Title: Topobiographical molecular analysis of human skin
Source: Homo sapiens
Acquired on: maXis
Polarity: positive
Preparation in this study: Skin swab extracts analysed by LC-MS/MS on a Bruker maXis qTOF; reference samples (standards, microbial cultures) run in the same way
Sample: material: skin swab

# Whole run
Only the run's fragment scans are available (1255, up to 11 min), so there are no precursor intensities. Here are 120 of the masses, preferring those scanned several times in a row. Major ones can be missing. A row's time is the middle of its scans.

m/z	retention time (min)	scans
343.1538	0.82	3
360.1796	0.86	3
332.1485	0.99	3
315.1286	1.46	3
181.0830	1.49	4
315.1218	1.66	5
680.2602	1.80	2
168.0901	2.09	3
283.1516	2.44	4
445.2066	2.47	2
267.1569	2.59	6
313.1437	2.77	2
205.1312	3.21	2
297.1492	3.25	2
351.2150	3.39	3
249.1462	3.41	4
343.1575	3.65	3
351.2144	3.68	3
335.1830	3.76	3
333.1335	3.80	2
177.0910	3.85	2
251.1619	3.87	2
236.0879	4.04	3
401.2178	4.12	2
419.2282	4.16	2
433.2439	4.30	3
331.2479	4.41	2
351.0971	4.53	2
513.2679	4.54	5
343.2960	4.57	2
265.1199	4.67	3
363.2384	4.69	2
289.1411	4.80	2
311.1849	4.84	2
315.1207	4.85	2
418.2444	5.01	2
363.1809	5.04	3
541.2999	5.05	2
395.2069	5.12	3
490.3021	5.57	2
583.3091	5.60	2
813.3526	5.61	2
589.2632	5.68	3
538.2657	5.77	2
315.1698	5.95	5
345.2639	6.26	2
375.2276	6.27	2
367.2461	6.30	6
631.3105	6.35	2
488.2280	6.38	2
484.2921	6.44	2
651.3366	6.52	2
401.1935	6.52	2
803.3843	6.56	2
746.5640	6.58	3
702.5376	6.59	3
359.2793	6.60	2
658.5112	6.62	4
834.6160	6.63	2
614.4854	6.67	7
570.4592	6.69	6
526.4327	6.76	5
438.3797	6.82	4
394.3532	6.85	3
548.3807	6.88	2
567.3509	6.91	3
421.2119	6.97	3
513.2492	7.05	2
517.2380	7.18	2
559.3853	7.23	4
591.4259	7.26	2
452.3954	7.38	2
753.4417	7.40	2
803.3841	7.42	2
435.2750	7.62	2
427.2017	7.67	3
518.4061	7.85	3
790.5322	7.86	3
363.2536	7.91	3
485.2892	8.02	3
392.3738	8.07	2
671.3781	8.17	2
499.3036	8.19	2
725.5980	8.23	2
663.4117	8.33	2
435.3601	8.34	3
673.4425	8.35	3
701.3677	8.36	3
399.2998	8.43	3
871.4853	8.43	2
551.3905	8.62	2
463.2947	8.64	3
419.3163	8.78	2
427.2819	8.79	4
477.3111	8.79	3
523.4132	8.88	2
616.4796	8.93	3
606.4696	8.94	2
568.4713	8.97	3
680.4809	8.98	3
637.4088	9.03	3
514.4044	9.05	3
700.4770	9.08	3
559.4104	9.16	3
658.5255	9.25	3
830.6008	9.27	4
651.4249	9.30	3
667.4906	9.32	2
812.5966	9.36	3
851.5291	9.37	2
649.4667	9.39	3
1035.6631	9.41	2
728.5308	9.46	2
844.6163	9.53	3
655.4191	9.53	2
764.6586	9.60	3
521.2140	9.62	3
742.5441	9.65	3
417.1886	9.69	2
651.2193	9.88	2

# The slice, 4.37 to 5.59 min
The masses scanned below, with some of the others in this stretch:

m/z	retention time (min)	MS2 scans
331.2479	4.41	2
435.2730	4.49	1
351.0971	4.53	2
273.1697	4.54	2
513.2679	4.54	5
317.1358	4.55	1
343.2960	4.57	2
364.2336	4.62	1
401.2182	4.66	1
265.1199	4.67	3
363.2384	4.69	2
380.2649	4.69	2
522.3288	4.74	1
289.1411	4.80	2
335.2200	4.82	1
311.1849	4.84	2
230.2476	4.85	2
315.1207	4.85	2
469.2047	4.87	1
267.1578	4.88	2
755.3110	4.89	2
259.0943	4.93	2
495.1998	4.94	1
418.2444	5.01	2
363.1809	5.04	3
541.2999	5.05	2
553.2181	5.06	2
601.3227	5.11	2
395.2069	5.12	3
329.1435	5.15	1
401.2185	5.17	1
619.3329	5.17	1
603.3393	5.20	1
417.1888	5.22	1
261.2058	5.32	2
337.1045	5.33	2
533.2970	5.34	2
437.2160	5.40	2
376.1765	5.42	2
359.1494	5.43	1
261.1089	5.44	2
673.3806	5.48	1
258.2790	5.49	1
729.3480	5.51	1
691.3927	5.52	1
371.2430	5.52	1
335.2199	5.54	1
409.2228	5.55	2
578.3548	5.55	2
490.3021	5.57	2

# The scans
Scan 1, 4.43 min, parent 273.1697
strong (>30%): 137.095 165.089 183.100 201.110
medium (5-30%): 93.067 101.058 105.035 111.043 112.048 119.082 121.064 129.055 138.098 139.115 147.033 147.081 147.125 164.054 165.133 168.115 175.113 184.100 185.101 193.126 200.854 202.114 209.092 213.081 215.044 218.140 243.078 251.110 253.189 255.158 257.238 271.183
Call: Best ion formula, uncertain: C14H25O5+. Confidence 0.70.
Peaks: 101.058: C5H9O2+ (loss of C9H16O3); 105.035: C7H5O+; 111.043: C6H7O2+ (loss of C8H18O3); 121.064: C8H9O+; 129.055: C6H9O3+ (loss of C8H16O2); 137.095: C9H13O+ (loss of C5H12O4); 147.081: C10H11O+; 183.100: C10H15O3+ (loss of C4H10O2); 201.110: C10H17O4+ (loss of C4H8O); 255.158: C14H23O4+ (loss of H2O)

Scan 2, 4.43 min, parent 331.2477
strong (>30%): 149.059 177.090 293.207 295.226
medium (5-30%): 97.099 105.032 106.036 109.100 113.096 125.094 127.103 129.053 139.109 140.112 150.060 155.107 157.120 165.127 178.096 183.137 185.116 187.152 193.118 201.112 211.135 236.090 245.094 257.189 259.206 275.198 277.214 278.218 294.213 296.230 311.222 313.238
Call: Best ion formula, uncertain: C18H35O5+. Confidence 0.59. Likely class: Fatty Acyls.
Peaks: 97.099: C7H13+; 105.032: C7H5O+; 109.100: C8H13+; 113.096: C7H13O+; 125.094: C8H13O+; 129.053: C6H9O3+; 139.109: C9H15O+ (loss of C9H20O4); 149.059: C9H9O2+; 155.107: C9H15O2+ (loss of C9H20O3); 157.120: C9H17O2+ (loss of C9H18O3); 165.127: C11H17O+; 177.090: C11H13O2+; 183.137: C11H19O2+ (loss of C7H16O3); 185.116: C10H17O3+ (loss of C8H18O2); 201.112: C10H17O4+ (loss of C8H18O); 259.206: C18H27O+; 277.214: C18H29O2+ (loss of 3 H2O); 295.226: C18H31O3+ (loss of 2 H2O); 313.238: C18H33O4+ (loss of H2O)

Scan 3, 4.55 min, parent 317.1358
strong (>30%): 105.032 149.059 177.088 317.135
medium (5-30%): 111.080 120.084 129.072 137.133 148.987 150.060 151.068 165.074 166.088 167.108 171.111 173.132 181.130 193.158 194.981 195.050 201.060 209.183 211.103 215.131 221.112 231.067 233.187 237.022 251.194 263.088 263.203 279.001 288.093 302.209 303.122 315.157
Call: Best ion formula, uncertain: C16H22NaO5+. Confidence 0.57.
Structure candidates for C16H22O5 [M+Na]+, most likely first: 2-[2-(2,2-dimethylpropanoyloxy)ethoxy]ethyl benzoate, CC(C)(C)C(=O)OCCOCCOC(=O)c1ccccc1 (0.15); none of these (0.85)
Peaks: 111.080: C7H11O+; 137.133: C10H17+ (loss of C6H5NaO5); 149.059: C9H9O2+ (loss of C7H13NaO3); 165.074: C6H13O5+ (loss of C10H9Na); 173.132: C13H17+ (loss of C3H5NaO5); 193.158: C13H21O+ (loss of C3HNaO4); 221.112: C11H18NaO3+ (loss of C5H4O2); 303.122: C15H20NaO5+ (loss of CH2); 317.135: precursor

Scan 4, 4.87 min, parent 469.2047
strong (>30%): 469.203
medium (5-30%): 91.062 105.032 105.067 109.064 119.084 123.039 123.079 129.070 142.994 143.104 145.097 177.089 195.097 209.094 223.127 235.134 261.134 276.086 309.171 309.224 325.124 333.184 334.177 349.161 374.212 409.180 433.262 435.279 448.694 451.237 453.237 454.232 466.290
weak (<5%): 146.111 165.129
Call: Best ion formula, uncertain: C21H34NaO10+. Confidence 0.57.
Peaks: 109.064: C7H9O+; 129.070: C10H9+; 142.994: C3H4NaO5+; 195.097: C9H16NaO3+; 223.127: C11H20NaO3+; 235.134: C14H19O3+; 261.134: C12H21O6+; 309.171: C17H25O5+ (loss of C4H9NaO5); 333.184: C14H30NaO7+ (loss of C7H4O3); 409.180: C19H30NaO8+ (loss of C2H4O2); 469.203: precursor

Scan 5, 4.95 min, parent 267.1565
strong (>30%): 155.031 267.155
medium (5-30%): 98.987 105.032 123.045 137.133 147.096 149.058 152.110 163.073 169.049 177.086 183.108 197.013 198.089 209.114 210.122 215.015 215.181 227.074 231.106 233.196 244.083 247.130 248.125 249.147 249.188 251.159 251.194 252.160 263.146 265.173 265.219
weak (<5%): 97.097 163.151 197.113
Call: Best ion formula, uncertain: C15H23O4+. This scan alone may not settle the call.

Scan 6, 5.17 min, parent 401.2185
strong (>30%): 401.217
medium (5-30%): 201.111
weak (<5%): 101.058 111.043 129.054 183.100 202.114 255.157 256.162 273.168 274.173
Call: Best ion formula, uncertain: C20H33O8+. Confidence 0.86. Likely class: Carboxylic acids and derivatives.
Peaks: 101.058: C5H9O2+; 111.043: C6H7O2+; 129.054: C6H9O3+; 183.100: C10H15O3+; 201.111: C10H17O4+; 255.157: C14H23O4+ (loss of C6H10O4); 273.168: C14H25O5+ (loss of C6H8O3); 401.217: precursor

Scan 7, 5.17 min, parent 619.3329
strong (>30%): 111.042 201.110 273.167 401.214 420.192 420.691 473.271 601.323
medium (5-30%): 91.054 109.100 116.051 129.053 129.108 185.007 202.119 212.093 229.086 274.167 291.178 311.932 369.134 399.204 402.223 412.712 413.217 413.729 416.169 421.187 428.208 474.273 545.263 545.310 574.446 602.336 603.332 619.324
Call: Best ion formula, uncertain: C30H51O13+. This scan alone may not settle the call. Confidence 0.72.
Peaks: 91.054: C7H7+; 109.100: C8H13+; 111.042: C6H7O2+; 129.053: C6H9O3+; 185.007: C7H5O6+; 201.110: C10H17O4+; 229.086: C14H13O3+; 273.167: C14H25O5+; 291.178: C14H27O6+; 369.134: C14H25O11+; 401.214: C20H33O8+; 413.217: C21H33O8+; 421.187: C15H33O13+ (loss of C15H18); 473.271: C24H41O9+ (loss of C6H10O4); 601.323: C30H49O12+ (loss of H2O); 619.324: precursor

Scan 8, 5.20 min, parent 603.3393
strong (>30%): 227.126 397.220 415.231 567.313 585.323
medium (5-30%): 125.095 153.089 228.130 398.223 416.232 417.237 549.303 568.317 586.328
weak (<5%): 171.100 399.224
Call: Best ion formula, uncertain: C30H51O12+.
Peaks: 125.095: C8H13O+; 153.089: C9H13O2+; 171.100: C9H15O3+; 227.126: C12H19O4+; 397.220: C21H33O7+; 415.231: C21H35O8+ (loss of C9H16O4); 549.303: C30H45O9+ (loss of 3 H2O); 567.313: C30H47O10+ (loss of 2 H2O); 585.323: C30H49O11+ (loss of H2O)

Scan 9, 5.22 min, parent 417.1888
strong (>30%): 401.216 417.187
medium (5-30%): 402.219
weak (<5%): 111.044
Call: Best ion formula, uncertain: C23H29O7+. This scan alone may not settle the call.

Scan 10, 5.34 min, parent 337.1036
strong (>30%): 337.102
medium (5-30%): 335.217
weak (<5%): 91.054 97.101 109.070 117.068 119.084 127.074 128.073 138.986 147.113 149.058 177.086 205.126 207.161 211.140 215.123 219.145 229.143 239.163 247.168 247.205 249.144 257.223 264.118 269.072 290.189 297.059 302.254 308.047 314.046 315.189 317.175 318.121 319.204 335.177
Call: Best ion formula, uncertain: C18H18NaO5+. Another ion of the same compound would help confirm this.

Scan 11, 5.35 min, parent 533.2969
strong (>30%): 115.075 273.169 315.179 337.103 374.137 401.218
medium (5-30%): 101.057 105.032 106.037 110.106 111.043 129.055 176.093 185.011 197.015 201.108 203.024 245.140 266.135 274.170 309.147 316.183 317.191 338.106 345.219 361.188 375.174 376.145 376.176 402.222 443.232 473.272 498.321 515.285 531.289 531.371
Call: Best ion formula, uncertain: C26H45O11+. Another ion of the same compound would help confirm this. Confidence 0.54.
Peaks: 101.057: C5H9O2+; 105.032: C7H5O+; 111.043: C6H7O2+; 115.075: C6H11O2+; 129.055: C6H9O3+; 273.169: C14H25O5+; 315.179: C16H27O6+; 317.191: C16H29O6+; 361.188: C17H29O8+ (loss of C9H16O3); 401.218: C20H33O8+ (loss of C6H12O3); 473.272: C24H41O9+ (loss of C2H4O2); 515.285: C26H43O10+ (loss of H2O)

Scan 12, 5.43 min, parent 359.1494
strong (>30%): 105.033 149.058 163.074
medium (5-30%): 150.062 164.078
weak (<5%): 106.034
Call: [M+H]+ of C20H22O6; probably Triethylene glycol dibenzoate, O=C(OCCOCCOCCOC(=O)c1ccccc1)c1ccccc1 or a near isomer. Confidence 0.82. Likely class: Benzene and substituted derivatives.
Structure candidates for C20H22O6 [M+H]+, most likely first: Triethylene glycol dibenzoate, O=C(OCCOCCOCCOC(=O)c1ccccc1)c1ccccc1 (0.21); none of these (0.79)
Peaks: 105.033: C7H5O+; 149.058: C9H9O2+; 163.074: C10H11O2+ (loss of C10H12O4)

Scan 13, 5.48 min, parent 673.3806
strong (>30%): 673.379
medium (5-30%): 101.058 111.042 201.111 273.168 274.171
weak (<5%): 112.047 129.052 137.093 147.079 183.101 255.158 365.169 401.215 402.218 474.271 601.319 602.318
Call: Likely formula C34H56O13 ([M+H]+, ion C34H57O13+). Confidence 0.73.
Peaks: 101.058: C5H9O2+; 111.042: C6H7O2+; 129.052: C6H9O3+; 147.079: C10H11O+; 183.101: C10H15O3+; 201.111: C10H17O4+; 255.158: C14H23O4+; 273.168: C14H25O5+; 365.169: C23H25O4+; 401.215: C20H33O8+; 601.319: C30H49O12+ (loss of C4H8O); 673.379: precursor

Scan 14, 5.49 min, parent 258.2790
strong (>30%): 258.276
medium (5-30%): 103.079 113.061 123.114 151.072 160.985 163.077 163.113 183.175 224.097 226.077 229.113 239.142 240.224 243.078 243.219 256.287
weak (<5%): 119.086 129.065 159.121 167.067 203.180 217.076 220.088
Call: Best ion formula, uncertain: C16H36NO+. This scan alone may not settle the call.

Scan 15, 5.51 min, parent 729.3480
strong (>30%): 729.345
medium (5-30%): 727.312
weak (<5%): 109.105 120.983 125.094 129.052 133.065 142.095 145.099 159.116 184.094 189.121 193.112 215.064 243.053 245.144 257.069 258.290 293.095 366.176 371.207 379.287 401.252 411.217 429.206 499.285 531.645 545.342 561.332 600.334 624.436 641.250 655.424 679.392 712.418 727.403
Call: Best ion formula, uncertain: C34H58KO14+. Another ion of the same compound would help confirm this. Confidence 0.61.
Peaks: 125.094: C8H13O+; 133.065: C9H9O+; 145.099: C11H13+; 159.116: C12H15+; 215.064: C8H16KO4+; 243.053: C16H12K+; 257.069: C17H14K+; 371.207: C19H31O7+; 401.252: C21H37O7+; 411.217: C18H35O10+; 561.332: C27H54KO9+ (loss of C7H4O5); 641.250: C29H46KO13+ (loss of C5H12O); 729.345: precursor

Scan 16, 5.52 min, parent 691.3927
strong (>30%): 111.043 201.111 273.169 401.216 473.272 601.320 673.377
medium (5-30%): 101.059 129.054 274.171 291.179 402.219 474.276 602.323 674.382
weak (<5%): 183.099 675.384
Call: Likely formula C34H58O14 ([M+H]+, ion C34H59O14+). Confidence 0.75.
Peaks: 101.059: C5H9O2+; 111.043: C6H7O2+; 129.054: C6H9O3+; 183.099: C10H15O3+; 201.111: C10H17O4+; 273.169: C14H25O5+; 291.179: C14H27O6+; 401.216: C20H33O8+; 473.272: C24H41O9+; 601.320: C30H49O12+ (loss of C4H10O2); 673.377: C34H57O13+ (loss of H2O)

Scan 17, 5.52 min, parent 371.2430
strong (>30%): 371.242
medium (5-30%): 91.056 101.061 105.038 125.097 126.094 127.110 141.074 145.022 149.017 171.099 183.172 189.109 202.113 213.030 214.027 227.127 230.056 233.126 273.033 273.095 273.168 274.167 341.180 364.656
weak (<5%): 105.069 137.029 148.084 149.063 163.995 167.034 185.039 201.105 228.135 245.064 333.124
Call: Best ion formula, uncertain: C20H35O6+. This scan alone may not settle the call.

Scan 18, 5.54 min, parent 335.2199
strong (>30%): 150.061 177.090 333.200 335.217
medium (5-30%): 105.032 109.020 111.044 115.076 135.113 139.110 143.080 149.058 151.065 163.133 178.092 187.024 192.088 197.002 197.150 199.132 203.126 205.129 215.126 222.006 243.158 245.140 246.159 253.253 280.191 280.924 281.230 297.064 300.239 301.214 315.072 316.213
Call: Best ion formula, uncertain: C18H32NaO4+. Another ion of the same compound would help confirm this.

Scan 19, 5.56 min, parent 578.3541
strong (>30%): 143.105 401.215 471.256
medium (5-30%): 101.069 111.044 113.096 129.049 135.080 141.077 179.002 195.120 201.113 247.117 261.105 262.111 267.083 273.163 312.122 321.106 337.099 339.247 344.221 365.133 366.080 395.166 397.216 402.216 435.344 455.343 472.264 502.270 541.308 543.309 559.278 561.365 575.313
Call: Likely formula C28H48O11 ([M+NH4]+, ion C28H52NO11+). This scan alone may not settle the call. Confidence 0.71.
Peaks: 111.044: C6H7O2+; 113.096: C7H13O+; 135.080: C9H11O+; 143.105: C8H15O2+; 195.120: C8H19O5+; 201.113: C10H17O4+; 247.117: C11H19O6+; 267.083: C13H15O6+; 273.163: C21H21+; 312.122: C18H18NO4+; 339.247: C20H35O4+; 401.215: C20H33O8+ (loss of C8H19NO3); 435.344: C27H47O4+ (loss of CH5NO7); 543.309: C28H47O10+ (loss of H2O + NH3)

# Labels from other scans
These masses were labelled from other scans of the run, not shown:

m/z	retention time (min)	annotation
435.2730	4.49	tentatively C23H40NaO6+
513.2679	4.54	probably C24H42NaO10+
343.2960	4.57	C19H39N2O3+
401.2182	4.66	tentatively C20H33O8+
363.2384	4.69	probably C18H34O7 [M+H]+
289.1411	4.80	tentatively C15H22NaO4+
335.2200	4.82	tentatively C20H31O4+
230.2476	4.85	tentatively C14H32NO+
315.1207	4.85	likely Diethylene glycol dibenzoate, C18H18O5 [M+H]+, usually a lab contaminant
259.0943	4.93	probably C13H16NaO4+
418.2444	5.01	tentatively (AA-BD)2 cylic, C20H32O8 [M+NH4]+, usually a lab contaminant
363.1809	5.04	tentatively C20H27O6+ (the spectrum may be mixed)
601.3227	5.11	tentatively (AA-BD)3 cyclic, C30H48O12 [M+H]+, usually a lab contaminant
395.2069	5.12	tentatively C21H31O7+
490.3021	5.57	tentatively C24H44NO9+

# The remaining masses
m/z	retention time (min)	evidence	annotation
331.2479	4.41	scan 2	tentatively C18H35O5+
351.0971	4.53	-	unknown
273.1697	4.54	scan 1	tentatively C14H25O5+
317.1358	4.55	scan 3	tentatively C16H22NaO5+
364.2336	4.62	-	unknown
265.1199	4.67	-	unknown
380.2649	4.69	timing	probably [M+NH4]+ of the molecule that gives 363.2384 (C18H34O7)
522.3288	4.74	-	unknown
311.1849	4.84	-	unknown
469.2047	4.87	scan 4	tentatively C21H34NaO10+
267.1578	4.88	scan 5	tentatively C15H23O4+
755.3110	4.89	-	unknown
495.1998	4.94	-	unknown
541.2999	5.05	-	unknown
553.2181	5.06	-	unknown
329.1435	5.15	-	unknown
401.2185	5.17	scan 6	tentatively C20H33O8+
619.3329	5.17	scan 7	tentatively C30H51O13+
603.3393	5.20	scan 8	tentatively C30H51O12+
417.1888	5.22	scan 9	tentatively C23H29O7+
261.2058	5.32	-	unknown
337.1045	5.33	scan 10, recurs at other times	tentatively C18H18NaO5+ (perhaps background, or a peak's tail)
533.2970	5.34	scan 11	tentatively C26H45O11+
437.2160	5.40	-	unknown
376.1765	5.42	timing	probably [M+NH4]+ of the molecule that gives 359.1494 (likely Triethylene glycol dibenzoate or an isomer), usually a lab contaminant
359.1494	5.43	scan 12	likely Triethylene glycol dibenzoate or an isomer, C20H22O6 [M+H]+, usually a lab contaminant
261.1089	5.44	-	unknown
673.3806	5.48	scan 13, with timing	probably [M+H-H2O]+ of the molecule that gives 691.3927 (C34H58O14)
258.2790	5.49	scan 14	tentatively C16H36NO+
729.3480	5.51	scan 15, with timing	probably [M+K]+ of the molecule that gives 691.3927 (C34H58O14)
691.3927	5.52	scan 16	probably C34H58O14 [M+H]+
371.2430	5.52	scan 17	tentatively C20H35O6+
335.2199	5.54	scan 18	tentatively C18H32NaO4+
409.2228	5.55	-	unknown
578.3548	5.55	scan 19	probably C28H48O11 [M+NH4]+

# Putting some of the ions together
- At 4.69 min, 2 masses probably come from one molecule, C18H34O7: 363.2384 [M+H]+ and 380.2649 [M+NH4]+.
- At 5.43 min, 2 masses probably come from one molecule, likely Triethylene glycol dibenzoate or an isomer (C20H22O6), usually a lab contaminant: 359.1494 [M+H]+ and 376.1765 [M+NH4]+.
- At 5.52 min, 3 masses probably come from one molecule, C34H58O14: 691.3927 [M+H]+, 729.3480 [M+K]+ and 673.3806 [M+H-H2O]+.